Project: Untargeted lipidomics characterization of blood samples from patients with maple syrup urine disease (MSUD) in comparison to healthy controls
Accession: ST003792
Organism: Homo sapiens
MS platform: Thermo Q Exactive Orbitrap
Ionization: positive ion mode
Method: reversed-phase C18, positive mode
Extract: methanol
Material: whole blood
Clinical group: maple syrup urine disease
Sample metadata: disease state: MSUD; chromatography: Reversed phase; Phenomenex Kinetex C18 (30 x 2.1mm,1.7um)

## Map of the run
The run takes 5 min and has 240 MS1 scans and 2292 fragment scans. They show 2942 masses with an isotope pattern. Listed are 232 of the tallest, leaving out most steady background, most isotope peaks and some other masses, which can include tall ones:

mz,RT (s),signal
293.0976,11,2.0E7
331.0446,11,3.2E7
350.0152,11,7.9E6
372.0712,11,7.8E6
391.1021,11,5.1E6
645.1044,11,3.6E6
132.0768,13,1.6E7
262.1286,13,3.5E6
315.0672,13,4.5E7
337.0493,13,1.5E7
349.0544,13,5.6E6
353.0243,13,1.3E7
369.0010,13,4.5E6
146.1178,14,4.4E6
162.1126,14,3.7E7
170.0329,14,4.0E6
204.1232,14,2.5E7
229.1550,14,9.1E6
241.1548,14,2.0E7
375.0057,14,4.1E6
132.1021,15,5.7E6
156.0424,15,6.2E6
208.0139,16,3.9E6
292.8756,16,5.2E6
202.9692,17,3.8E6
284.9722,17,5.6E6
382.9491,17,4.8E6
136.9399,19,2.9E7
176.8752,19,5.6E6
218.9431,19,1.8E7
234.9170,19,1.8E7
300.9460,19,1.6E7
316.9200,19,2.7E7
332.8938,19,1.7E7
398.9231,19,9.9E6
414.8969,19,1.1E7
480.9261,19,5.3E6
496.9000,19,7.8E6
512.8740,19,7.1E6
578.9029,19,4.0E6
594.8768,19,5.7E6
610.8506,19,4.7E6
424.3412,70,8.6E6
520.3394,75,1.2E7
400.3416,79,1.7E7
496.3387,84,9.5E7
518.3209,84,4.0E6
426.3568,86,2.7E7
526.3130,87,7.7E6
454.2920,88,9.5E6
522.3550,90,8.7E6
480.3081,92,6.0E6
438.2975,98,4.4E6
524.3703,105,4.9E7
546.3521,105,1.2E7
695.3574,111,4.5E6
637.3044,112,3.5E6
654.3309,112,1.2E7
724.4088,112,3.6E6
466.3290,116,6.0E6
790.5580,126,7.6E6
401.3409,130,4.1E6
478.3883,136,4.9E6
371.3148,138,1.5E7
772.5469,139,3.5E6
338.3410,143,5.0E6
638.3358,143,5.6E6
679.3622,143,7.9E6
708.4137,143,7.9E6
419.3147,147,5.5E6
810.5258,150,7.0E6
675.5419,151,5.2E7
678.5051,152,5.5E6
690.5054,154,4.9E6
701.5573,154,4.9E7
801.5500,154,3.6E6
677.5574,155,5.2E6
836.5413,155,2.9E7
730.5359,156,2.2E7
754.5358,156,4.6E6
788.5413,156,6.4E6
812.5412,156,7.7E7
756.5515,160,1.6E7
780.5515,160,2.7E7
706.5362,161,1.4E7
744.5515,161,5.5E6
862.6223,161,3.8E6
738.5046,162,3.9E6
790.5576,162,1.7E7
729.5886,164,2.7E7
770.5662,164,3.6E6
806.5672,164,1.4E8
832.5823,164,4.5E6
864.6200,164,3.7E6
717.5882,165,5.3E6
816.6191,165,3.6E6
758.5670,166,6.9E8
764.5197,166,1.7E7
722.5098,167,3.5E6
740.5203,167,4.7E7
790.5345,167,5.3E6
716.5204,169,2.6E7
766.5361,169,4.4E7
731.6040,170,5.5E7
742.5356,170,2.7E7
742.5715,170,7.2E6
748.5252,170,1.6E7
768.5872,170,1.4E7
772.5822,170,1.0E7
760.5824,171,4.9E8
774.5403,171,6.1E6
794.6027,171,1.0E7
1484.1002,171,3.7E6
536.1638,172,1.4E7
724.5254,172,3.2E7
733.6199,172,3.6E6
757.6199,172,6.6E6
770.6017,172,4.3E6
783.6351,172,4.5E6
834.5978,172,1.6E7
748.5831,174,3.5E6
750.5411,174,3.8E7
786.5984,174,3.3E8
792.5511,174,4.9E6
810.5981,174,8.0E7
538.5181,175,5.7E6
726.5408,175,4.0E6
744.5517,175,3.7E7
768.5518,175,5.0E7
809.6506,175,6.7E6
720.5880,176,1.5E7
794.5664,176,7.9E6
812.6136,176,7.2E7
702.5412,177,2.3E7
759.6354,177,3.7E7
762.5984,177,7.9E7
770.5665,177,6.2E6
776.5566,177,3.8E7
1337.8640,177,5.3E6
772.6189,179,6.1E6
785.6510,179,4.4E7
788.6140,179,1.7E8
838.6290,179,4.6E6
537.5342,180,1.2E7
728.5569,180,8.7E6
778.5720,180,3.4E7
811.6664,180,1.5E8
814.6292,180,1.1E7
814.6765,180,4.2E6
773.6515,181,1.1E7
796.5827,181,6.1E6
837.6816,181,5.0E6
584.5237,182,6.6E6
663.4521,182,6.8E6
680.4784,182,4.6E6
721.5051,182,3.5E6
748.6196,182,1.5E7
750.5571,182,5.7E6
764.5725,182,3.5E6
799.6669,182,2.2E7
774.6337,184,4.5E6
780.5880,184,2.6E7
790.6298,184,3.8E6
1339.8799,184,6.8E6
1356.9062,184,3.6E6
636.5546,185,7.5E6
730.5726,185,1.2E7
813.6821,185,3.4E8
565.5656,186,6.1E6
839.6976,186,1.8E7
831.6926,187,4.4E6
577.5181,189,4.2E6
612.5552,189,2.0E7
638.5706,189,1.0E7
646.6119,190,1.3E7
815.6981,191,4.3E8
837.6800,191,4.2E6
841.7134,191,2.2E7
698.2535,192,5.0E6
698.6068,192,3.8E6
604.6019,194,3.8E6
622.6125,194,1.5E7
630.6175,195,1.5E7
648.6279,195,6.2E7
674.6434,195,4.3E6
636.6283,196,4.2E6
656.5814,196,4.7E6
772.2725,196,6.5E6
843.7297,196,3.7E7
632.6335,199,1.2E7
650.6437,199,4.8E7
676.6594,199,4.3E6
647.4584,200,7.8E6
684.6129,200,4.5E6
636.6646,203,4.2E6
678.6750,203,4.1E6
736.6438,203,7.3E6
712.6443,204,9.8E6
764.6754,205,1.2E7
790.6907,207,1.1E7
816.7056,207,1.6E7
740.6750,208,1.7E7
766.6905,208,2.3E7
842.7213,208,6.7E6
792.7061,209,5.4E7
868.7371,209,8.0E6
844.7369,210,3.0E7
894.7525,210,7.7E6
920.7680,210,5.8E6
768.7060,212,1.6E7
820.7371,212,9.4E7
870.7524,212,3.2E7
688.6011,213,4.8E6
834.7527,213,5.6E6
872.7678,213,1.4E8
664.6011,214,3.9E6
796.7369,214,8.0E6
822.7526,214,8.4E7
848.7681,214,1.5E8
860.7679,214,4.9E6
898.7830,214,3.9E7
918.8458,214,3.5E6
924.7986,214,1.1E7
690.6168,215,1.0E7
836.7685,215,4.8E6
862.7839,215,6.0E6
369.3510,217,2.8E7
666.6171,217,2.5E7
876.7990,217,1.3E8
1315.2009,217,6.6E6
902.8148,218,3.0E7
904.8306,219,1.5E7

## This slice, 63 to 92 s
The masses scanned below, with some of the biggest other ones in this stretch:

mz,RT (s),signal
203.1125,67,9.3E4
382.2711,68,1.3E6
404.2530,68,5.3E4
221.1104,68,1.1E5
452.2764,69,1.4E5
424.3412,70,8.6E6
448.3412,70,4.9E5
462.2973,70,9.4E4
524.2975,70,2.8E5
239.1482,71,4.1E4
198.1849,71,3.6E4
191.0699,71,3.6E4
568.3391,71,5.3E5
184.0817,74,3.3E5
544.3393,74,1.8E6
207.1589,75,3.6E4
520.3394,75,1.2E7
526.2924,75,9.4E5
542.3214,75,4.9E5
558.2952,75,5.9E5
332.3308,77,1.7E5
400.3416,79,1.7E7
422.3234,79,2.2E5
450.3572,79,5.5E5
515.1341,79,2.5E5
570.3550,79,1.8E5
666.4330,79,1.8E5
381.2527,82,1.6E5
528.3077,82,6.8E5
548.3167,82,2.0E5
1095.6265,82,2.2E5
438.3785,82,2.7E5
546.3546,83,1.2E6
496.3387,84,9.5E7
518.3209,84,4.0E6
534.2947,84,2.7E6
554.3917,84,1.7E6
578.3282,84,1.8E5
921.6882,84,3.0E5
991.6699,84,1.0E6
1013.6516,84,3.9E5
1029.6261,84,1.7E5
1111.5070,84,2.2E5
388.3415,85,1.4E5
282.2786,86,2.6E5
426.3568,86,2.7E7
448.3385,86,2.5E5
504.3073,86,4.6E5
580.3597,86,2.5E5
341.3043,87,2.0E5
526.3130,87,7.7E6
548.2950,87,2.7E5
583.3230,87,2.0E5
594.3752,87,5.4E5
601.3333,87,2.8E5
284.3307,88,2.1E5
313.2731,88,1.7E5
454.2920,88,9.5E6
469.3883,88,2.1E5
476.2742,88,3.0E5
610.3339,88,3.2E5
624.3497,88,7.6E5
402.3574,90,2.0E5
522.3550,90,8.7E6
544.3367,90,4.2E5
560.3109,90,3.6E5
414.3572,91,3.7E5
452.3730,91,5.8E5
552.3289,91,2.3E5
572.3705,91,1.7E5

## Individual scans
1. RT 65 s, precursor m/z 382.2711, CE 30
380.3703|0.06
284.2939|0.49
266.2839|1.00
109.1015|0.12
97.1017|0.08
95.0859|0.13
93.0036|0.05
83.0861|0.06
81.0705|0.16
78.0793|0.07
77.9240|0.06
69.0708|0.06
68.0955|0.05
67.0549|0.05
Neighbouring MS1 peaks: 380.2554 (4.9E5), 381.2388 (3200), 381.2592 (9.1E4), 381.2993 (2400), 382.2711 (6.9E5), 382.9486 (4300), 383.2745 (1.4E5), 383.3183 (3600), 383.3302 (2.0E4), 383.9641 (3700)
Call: Composition C18H41NO5P+; not identified further. A better scan would help confirm this.

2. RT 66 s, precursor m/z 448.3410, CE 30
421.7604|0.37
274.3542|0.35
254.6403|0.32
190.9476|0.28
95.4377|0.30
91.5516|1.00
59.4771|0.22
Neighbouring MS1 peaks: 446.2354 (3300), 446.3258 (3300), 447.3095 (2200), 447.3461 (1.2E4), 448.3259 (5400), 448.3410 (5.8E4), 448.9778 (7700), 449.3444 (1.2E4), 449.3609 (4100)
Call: Composition C27H46NO4+; not identified further. A better scan would help confirm this. Much of the strong signal is not assigned to this ion.

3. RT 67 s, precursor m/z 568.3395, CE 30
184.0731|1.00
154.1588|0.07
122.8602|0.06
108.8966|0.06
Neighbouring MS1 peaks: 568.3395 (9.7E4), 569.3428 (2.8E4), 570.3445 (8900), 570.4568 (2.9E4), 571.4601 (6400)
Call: Ion formula probably C30H51NO7P+.
Assigned peaks:
- 154.1588 C10H20N+

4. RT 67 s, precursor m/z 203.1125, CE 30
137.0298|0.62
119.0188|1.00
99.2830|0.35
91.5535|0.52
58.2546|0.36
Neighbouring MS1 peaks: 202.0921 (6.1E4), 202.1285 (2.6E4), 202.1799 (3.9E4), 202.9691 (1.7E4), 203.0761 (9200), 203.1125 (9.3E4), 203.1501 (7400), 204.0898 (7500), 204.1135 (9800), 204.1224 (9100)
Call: Probably not a sample metabolite as such: magnesium adduct ion, MgC8H19O4+. A better scan would help confirm this.

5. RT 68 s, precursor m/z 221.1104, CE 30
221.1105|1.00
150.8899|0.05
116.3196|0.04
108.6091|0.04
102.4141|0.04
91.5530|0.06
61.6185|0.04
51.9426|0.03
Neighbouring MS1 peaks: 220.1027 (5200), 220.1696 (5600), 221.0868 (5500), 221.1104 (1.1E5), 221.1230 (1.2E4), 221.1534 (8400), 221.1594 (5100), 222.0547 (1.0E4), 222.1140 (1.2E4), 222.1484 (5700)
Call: Ion formula probably C12H17N2S+. A better scan would help confirm this.

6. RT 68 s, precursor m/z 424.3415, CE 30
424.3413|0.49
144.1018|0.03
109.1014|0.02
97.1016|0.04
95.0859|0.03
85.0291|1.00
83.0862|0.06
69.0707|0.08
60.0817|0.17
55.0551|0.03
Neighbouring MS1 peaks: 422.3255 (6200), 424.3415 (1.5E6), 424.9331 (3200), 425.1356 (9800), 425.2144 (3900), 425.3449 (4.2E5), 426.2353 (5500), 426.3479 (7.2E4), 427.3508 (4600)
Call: Composition C25H46NO4+; not identified further. Class: Fatty Acyls.
Assigned peaks:
- 60.0817 C3H10N+
- 69.0707 C5H9+
- 83.0862 C6H11+
- 85.0291 C4H5O2+
- 97.1016 C7H13+
- 424.3413 C25H46NO4+ (precursor)

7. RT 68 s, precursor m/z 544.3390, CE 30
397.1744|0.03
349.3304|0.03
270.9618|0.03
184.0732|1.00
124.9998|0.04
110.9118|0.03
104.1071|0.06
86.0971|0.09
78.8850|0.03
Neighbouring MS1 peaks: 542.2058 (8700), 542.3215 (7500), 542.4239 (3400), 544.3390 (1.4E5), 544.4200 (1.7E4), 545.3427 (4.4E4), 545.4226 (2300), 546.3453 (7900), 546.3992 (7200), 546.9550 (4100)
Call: lysophosphatidylcholine; LPC 20:4; C28H50NO7P; [M+H]+. The chain is known only by its carbons and double bonds.
Assigned peaks:
- 86.0971 C5H12N+
- 104.1071 C5H14NO+

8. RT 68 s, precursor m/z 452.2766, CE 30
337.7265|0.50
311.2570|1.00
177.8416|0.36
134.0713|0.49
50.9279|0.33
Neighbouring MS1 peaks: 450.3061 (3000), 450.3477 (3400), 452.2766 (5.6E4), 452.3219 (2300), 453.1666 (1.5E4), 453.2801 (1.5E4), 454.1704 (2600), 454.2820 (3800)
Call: Ion formula probably C21H43NO7P+. A better scan would help confirm this.

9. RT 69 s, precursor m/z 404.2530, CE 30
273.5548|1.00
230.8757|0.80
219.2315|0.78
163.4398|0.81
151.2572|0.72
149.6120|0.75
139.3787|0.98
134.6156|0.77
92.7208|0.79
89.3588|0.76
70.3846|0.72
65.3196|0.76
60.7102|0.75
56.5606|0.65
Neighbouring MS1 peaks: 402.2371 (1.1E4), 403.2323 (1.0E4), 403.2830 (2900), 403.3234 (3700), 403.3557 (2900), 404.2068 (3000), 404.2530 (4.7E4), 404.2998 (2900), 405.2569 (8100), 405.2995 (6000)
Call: Composition C18H40NNaO5P+; not identified further. This ion alone may not settle the call. Much of the strong signal is not assigned to this ion.

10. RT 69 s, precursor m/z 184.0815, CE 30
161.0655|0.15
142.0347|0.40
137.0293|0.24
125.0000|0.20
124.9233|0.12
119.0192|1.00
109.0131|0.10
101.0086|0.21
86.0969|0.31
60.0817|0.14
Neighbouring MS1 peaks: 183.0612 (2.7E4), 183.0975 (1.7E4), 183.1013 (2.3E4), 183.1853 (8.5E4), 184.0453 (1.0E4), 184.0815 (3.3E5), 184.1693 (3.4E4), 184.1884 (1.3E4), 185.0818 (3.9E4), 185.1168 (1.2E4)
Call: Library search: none. No formula scored well. Neutral losses: C3H6 to 142.0347.

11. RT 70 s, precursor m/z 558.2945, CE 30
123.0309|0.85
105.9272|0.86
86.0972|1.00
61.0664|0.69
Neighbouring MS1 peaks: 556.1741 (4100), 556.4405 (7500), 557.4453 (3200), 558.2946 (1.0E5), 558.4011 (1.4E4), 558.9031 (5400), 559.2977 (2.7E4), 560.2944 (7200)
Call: Composition C26H50KNO7P+; not identified further. This ion alone may not settle the call.

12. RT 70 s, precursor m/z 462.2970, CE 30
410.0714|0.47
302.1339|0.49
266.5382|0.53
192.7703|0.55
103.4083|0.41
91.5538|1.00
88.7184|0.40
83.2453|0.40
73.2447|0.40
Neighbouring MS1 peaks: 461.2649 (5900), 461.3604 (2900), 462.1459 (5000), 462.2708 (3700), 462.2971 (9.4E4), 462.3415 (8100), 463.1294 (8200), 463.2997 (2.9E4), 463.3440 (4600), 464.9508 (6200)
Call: Composition C25H45KNO4+; not identified further. This ion alone may not settle the call. Much of the strong signal is not assigned to this ion.

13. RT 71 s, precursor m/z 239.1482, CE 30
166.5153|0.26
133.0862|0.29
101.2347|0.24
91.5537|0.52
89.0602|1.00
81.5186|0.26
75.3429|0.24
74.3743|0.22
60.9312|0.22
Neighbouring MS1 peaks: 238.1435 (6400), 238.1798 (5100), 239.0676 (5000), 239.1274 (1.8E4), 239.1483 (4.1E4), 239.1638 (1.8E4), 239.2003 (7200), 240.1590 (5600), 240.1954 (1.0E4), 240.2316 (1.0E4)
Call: [M+H]+ of C10H22O6, probably pentaethylene glycol, OCCOCCOCCOCCOCCO. Much of the strong signal is not assigned to this ion. The spectrum may be mixed.

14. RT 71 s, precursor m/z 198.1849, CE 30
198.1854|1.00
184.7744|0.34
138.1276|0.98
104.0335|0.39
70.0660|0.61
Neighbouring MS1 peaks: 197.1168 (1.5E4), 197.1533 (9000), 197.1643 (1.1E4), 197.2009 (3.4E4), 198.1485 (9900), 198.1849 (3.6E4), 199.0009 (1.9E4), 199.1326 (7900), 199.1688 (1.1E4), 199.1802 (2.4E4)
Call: Composition C12H24NO+; not identified further.
Assigned peaks:
- 70.0660 C4H8N+
- 138.1276 C9H16N+ (C3H8O lost)
- 198.1854 C12H24NO+ (precursor)

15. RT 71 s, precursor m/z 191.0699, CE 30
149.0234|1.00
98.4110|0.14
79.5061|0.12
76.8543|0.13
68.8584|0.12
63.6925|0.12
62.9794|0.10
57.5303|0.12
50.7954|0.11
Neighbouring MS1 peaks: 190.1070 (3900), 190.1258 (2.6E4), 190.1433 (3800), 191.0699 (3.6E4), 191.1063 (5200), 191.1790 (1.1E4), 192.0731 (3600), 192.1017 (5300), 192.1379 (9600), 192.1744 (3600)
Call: Ion formula probably C11H11O3+.
Assigned peaks:
- 149.0234 C8H5O3+ (C3H6 lost)

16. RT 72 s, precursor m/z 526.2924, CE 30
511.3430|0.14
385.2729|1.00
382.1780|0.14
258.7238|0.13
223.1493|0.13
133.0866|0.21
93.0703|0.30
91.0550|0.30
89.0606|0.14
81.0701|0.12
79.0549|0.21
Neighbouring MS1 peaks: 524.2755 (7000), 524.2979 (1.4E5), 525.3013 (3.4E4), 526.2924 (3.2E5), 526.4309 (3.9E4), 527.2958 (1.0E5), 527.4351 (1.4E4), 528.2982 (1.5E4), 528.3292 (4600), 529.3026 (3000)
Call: LPE 22:6, C27H44NO7P, [M+H]+; lysophosphatidylethanolamine by its class-specific fragments. The chain is known only by its carbons and double bonds.
Assigned peaks:
- 79.0549 C6H7+
- 81.0701 C6H9+
- 91.0550 C7H7+
- 93.0703 C7H9+
- 223.1493 C17H19+
- 382.1780 C19H29NO5P+

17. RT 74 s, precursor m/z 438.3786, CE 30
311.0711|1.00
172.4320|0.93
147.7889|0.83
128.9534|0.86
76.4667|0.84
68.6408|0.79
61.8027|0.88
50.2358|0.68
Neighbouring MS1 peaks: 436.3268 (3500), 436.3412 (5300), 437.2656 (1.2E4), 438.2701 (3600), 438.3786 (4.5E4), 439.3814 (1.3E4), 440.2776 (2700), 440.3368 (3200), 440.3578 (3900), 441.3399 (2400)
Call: Composition C23H52NO6+; not identified further. A better scan would help confirm this. Much of the strong signal is not assigned to this ion.

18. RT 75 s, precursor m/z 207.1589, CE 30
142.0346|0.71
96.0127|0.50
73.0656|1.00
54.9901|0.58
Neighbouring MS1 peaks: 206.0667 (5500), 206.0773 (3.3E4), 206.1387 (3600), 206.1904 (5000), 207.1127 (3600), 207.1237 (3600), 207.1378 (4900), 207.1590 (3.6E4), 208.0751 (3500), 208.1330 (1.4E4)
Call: Ion formula probably C10H23O4+. Much of the strong signal is not assigned to this ion.

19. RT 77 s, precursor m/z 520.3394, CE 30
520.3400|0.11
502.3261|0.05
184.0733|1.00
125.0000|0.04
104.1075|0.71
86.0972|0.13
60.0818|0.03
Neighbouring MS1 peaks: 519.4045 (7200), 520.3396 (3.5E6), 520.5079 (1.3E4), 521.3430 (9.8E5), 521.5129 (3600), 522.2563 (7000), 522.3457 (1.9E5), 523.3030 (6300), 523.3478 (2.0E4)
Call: Appears at about the same time as scan 11, and the two masses fit one molecule, C26H50NO7P, as [M+K]+ there and [M+H]+ here. Lipid: LPC 18:2 (C26H50NO7P, [M+H]+). Double-bond position and branching are not determined.
Assigned peaks:
- 86.0972 C5H12N+
- 104.1075 C5H14NO+
- 184.0733 C5H15NO4P+
- 520.3400 C26H51NO7P+ (precursor)

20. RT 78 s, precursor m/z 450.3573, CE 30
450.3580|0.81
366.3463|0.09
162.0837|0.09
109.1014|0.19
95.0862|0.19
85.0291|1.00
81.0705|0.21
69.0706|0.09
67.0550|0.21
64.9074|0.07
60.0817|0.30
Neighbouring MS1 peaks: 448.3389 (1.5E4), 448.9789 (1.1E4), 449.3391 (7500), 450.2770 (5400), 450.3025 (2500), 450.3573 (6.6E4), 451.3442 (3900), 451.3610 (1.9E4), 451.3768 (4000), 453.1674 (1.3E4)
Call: Composition C27H48NO4+; not identified further.
Assigned peaks:
- 60.0817 C3H10N+
- 67.0550 C5H7+
- 69.0706 C5H9+
- 81.0705 C6H9+
- 85.0291 C4H5O2+
- 95.0862 C7H11+
- 109.1014 C8H13+
- 450.3580 C27H48NO4+ (precursor)

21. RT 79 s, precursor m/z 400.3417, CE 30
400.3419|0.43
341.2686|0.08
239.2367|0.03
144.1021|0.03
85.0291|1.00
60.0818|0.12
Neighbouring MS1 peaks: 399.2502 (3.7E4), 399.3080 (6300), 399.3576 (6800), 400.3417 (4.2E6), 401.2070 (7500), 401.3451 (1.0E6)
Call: Composition C23H46NO4+; not identified further. Class: Fatty Acyls.
Assigned peaks:
- 60.0818 C3H10N+
- 85.0291 C4H5O2+
- 400.3419 C23H46NO4+ (precursor)

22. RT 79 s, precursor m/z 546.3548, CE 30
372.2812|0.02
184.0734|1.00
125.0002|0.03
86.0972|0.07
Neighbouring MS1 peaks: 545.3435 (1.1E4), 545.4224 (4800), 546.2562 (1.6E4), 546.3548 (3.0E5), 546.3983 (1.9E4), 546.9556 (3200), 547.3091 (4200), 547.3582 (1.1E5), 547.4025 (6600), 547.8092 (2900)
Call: Composition C28H53NO7P+; not identified further.
Assigned peaks:
- 86.0972 C5H12N+
- 184.0734 C5H15NO4P+

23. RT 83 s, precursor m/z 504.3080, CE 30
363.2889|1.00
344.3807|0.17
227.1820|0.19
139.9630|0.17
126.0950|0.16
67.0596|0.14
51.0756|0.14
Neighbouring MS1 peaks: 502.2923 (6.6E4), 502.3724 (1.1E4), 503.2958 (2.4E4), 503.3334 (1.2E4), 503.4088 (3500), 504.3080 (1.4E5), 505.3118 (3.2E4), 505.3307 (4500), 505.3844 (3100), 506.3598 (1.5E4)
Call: LPE 20:3, C25H46NO7P, [M+H]+; lysophosphatidylethanolamine by its class-specific fragments.

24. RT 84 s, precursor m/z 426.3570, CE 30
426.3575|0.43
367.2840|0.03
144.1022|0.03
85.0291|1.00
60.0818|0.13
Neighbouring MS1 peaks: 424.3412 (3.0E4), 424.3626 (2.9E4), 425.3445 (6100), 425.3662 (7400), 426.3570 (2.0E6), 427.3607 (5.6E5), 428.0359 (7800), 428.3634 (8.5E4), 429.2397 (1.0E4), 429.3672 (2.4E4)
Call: Composition C25H48NO4+; not identified further.
Assigned peaks:
- 60.0818 C3H10N+
- 85.0291 C4H5O2+
- 426.3575 C25H48NO4+ (precursor)

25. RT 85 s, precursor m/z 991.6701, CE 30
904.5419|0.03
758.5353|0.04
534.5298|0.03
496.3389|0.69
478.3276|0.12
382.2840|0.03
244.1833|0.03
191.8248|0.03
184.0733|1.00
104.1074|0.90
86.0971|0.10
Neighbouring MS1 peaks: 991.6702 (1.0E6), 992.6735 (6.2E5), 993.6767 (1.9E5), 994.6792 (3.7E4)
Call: Composition C48H101N2O14P2+; not identified further. Class: Glycerophospholipids.
Assigned peaks:
- 86.0971 C5H12N+
- 104.1074 C5H14NO+
- 184.0733 C5H15NO4P+

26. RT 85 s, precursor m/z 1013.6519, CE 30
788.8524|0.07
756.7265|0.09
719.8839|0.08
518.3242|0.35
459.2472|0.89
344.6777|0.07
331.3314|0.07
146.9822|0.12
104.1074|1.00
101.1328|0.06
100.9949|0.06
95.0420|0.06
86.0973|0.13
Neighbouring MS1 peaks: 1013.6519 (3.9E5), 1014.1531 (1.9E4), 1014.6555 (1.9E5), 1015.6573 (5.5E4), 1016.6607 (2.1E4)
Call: Elutes with scan 25, and the two masses fit one molecule, C48H100N2O14P2, as [M+H]+ there and [M+Na]+ here. The ion is then C48H100N2NaO14P2+.
Assigned peaks:
- 86.0973 C5H12N+
- 101.1328 C7H17+
- 104.1074 C5H14NO+
- 146.9822 C2H5NaO4P+
- 518.3242 C24H50NNaO7P+

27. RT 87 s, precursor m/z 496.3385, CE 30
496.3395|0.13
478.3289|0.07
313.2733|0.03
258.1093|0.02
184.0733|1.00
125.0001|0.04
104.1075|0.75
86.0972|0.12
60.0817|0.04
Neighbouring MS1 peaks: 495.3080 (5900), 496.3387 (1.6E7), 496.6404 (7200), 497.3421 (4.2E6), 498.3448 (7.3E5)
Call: Lipid: LPC 16:0 (C24H50NO7P, [M+H]+).
Assigned peaks:
- 86.0972 C5H12N+
- 104.1075 C5H14NO+
- 125.0001 C2H6O4P+
- 184.0733 C5H15NO4P+
- 496.3395 C24H51NO7P+ (precursor)

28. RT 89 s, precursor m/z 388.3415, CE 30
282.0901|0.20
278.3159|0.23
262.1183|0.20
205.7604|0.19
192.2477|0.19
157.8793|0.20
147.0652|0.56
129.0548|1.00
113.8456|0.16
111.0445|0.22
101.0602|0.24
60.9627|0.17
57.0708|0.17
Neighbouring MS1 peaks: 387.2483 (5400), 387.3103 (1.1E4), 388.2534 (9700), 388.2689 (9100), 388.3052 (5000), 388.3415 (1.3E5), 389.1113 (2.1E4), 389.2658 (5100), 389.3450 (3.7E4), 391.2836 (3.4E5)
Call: Composition C22H46NO4+; not identified further.
Assigned peaks:
- 57.0708 C4H9+
- 101.0602 C5H9O2+
- 111.0445 C6H7O2+
- 129.0548 C6H9O3+
- 147.0652 C6H11O4+

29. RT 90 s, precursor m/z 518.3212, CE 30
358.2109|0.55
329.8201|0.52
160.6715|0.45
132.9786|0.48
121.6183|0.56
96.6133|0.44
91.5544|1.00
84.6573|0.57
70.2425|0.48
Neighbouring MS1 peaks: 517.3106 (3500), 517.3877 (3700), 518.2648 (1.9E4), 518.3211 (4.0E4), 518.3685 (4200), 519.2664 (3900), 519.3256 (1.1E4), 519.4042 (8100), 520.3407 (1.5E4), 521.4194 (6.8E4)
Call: Comes out with scan 27, and the two masses fit one molecule, C24H50NO7P, as [M+H]+ there and [M+Na]+ here. That would make the ion C24H50NNaO7P+.

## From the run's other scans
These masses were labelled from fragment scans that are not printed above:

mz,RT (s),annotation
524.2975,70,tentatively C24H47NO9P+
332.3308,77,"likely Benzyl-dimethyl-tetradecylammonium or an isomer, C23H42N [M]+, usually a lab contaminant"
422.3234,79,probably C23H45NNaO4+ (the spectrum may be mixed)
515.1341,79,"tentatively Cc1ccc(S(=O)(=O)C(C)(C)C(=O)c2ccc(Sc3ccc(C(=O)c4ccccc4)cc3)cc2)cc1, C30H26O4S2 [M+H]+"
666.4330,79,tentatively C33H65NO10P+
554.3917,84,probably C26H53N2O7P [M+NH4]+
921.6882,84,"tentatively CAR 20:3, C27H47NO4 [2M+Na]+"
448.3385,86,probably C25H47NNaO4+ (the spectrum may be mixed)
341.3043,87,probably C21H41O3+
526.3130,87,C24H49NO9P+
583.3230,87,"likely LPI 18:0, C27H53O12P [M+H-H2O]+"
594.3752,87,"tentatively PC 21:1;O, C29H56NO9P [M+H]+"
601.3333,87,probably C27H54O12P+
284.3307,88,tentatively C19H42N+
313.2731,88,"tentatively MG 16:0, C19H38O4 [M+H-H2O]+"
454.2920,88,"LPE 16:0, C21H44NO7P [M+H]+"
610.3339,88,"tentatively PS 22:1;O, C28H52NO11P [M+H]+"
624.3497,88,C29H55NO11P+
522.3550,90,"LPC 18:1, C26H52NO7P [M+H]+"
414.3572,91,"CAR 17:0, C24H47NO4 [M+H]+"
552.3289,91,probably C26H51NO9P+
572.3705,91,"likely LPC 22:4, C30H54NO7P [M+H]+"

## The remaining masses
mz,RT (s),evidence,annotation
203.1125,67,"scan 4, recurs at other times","probably a magnesium adduct ion (perhaps background, or a peak's tail)"
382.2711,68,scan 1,probably C18H41NO5P+
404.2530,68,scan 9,probably C18H40NNaO5P+ (the spectrum may be mixed)
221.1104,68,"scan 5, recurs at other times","tentatively C12H17N2S+ (perhaps background, or a peak's tail)"
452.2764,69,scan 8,tentatively C21H43NO7P+
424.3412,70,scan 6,C25H46NO4+
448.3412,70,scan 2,probably C27H46NO4+ (the spectrum may be mixed)
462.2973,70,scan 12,probably C25H45KNO4+ (the spectrum may be mixed)
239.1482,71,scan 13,"likely pentaethylene glycol, C10H22O6 [M+H]+ (the spectrum may be mixed), usually a lab contaminant"
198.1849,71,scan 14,C12H24NO+
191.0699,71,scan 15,tentatively C11H11O3+
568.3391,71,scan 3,tentatively C30H51NO7P+
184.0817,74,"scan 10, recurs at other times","unlabelled (perhaps background, or a peak's tail)"
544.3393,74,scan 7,"LPC 20:4, C28H50NO7P [M+H]+"
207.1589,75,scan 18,tentatively C10H23O4+ (the spectrum may be mixed)
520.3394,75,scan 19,"LPC 18:2, C26H50NO7P [M+H]+"
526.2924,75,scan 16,"LPE 22:6, C27H44NO7P [M+H]+"
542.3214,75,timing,probably [M+Na]+ of the molecule that gives 520.3394 (LPC 18:2)
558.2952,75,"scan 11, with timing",probably [M+K]+ of the molecule that gives 520.3394 (LPC 18:2)
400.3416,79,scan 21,C23H46NO4+
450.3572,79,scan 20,C27H48NO4+
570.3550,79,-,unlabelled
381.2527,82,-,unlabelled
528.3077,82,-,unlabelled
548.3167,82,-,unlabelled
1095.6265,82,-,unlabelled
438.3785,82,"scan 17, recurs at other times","probably C23H52NO6+ (the spectrum may be mixed) (perhaps background, or a peak's tail)"
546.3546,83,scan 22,C28H53NO7P+
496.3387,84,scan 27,"LPC 16:0, C24H50NO7P [M+H]+"
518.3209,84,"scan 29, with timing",probably [M+Na]+ of the molecule that gives 496.3387 (LPC 16:0)
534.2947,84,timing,probably [M+K]+ of the molecule that gives 496.3387 (LPC 16:0)
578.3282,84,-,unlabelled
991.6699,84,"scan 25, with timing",probably [2M+H]+ of the molecule that gives 496.3387 (LPC 16:0)
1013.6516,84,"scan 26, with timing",probably [2M+Na]+ of the molecule that gives 496.3387 (LPC 16:0)
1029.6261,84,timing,probably [2M+K]+ of the molecule that gives 496.3387 (LPC 16:0)
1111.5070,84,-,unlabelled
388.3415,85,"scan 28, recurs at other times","C22H46NO4+ (perhaps background, or a peak's tail)"
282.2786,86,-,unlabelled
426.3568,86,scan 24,C25H48NO4+
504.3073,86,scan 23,"LPE 20:3, C25H46NO7P [M+H]+"
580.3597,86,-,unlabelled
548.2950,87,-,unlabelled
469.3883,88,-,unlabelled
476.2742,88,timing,probably [M+Na]+ of the molecule that gives 454.2920 (LPE 16:0)
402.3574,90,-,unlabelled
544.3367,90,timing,probably [M+Na]+ of the molecule that gives 522.3550 (LPC 18:1)
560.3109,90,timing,probably [M+K]+ of the molecule that gives 522.3550 (LPC 18:1)
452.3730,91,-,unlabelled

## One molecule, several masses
- At 75 s, 3 masses probably come from one molecule, LPC 18:2 (C26H50NO7P): 520.3394 [M+H]+, 542.3214 [M+Na]+ and 558.2952 [M+K]+.
- At 84 s, 6 masses probably come from one molecule, LPC 16:0 (C24H50NO7P): 496.3387 [M+H]+, 518.3209 [M+Na]+, 534.2947 [M+K]+, 991.6699 [2M+H]+, 1013.6516 [2M+Na]+ and 1029.6261 [2M+K]+.
- At 88 s, 2 masses probably come from one molecule, LPE 16:0 (C21H44NO7P): 454.2920 [M+H]+ and 476.2742 [M+Na]+.
- At 90 s, 3 masses probably come from one molecule, LPC 18:1 (C26H52NO7P): 522.3550 [M+H]+, 544.3367 [M+Na]+ and 560.3109 [M+K]+.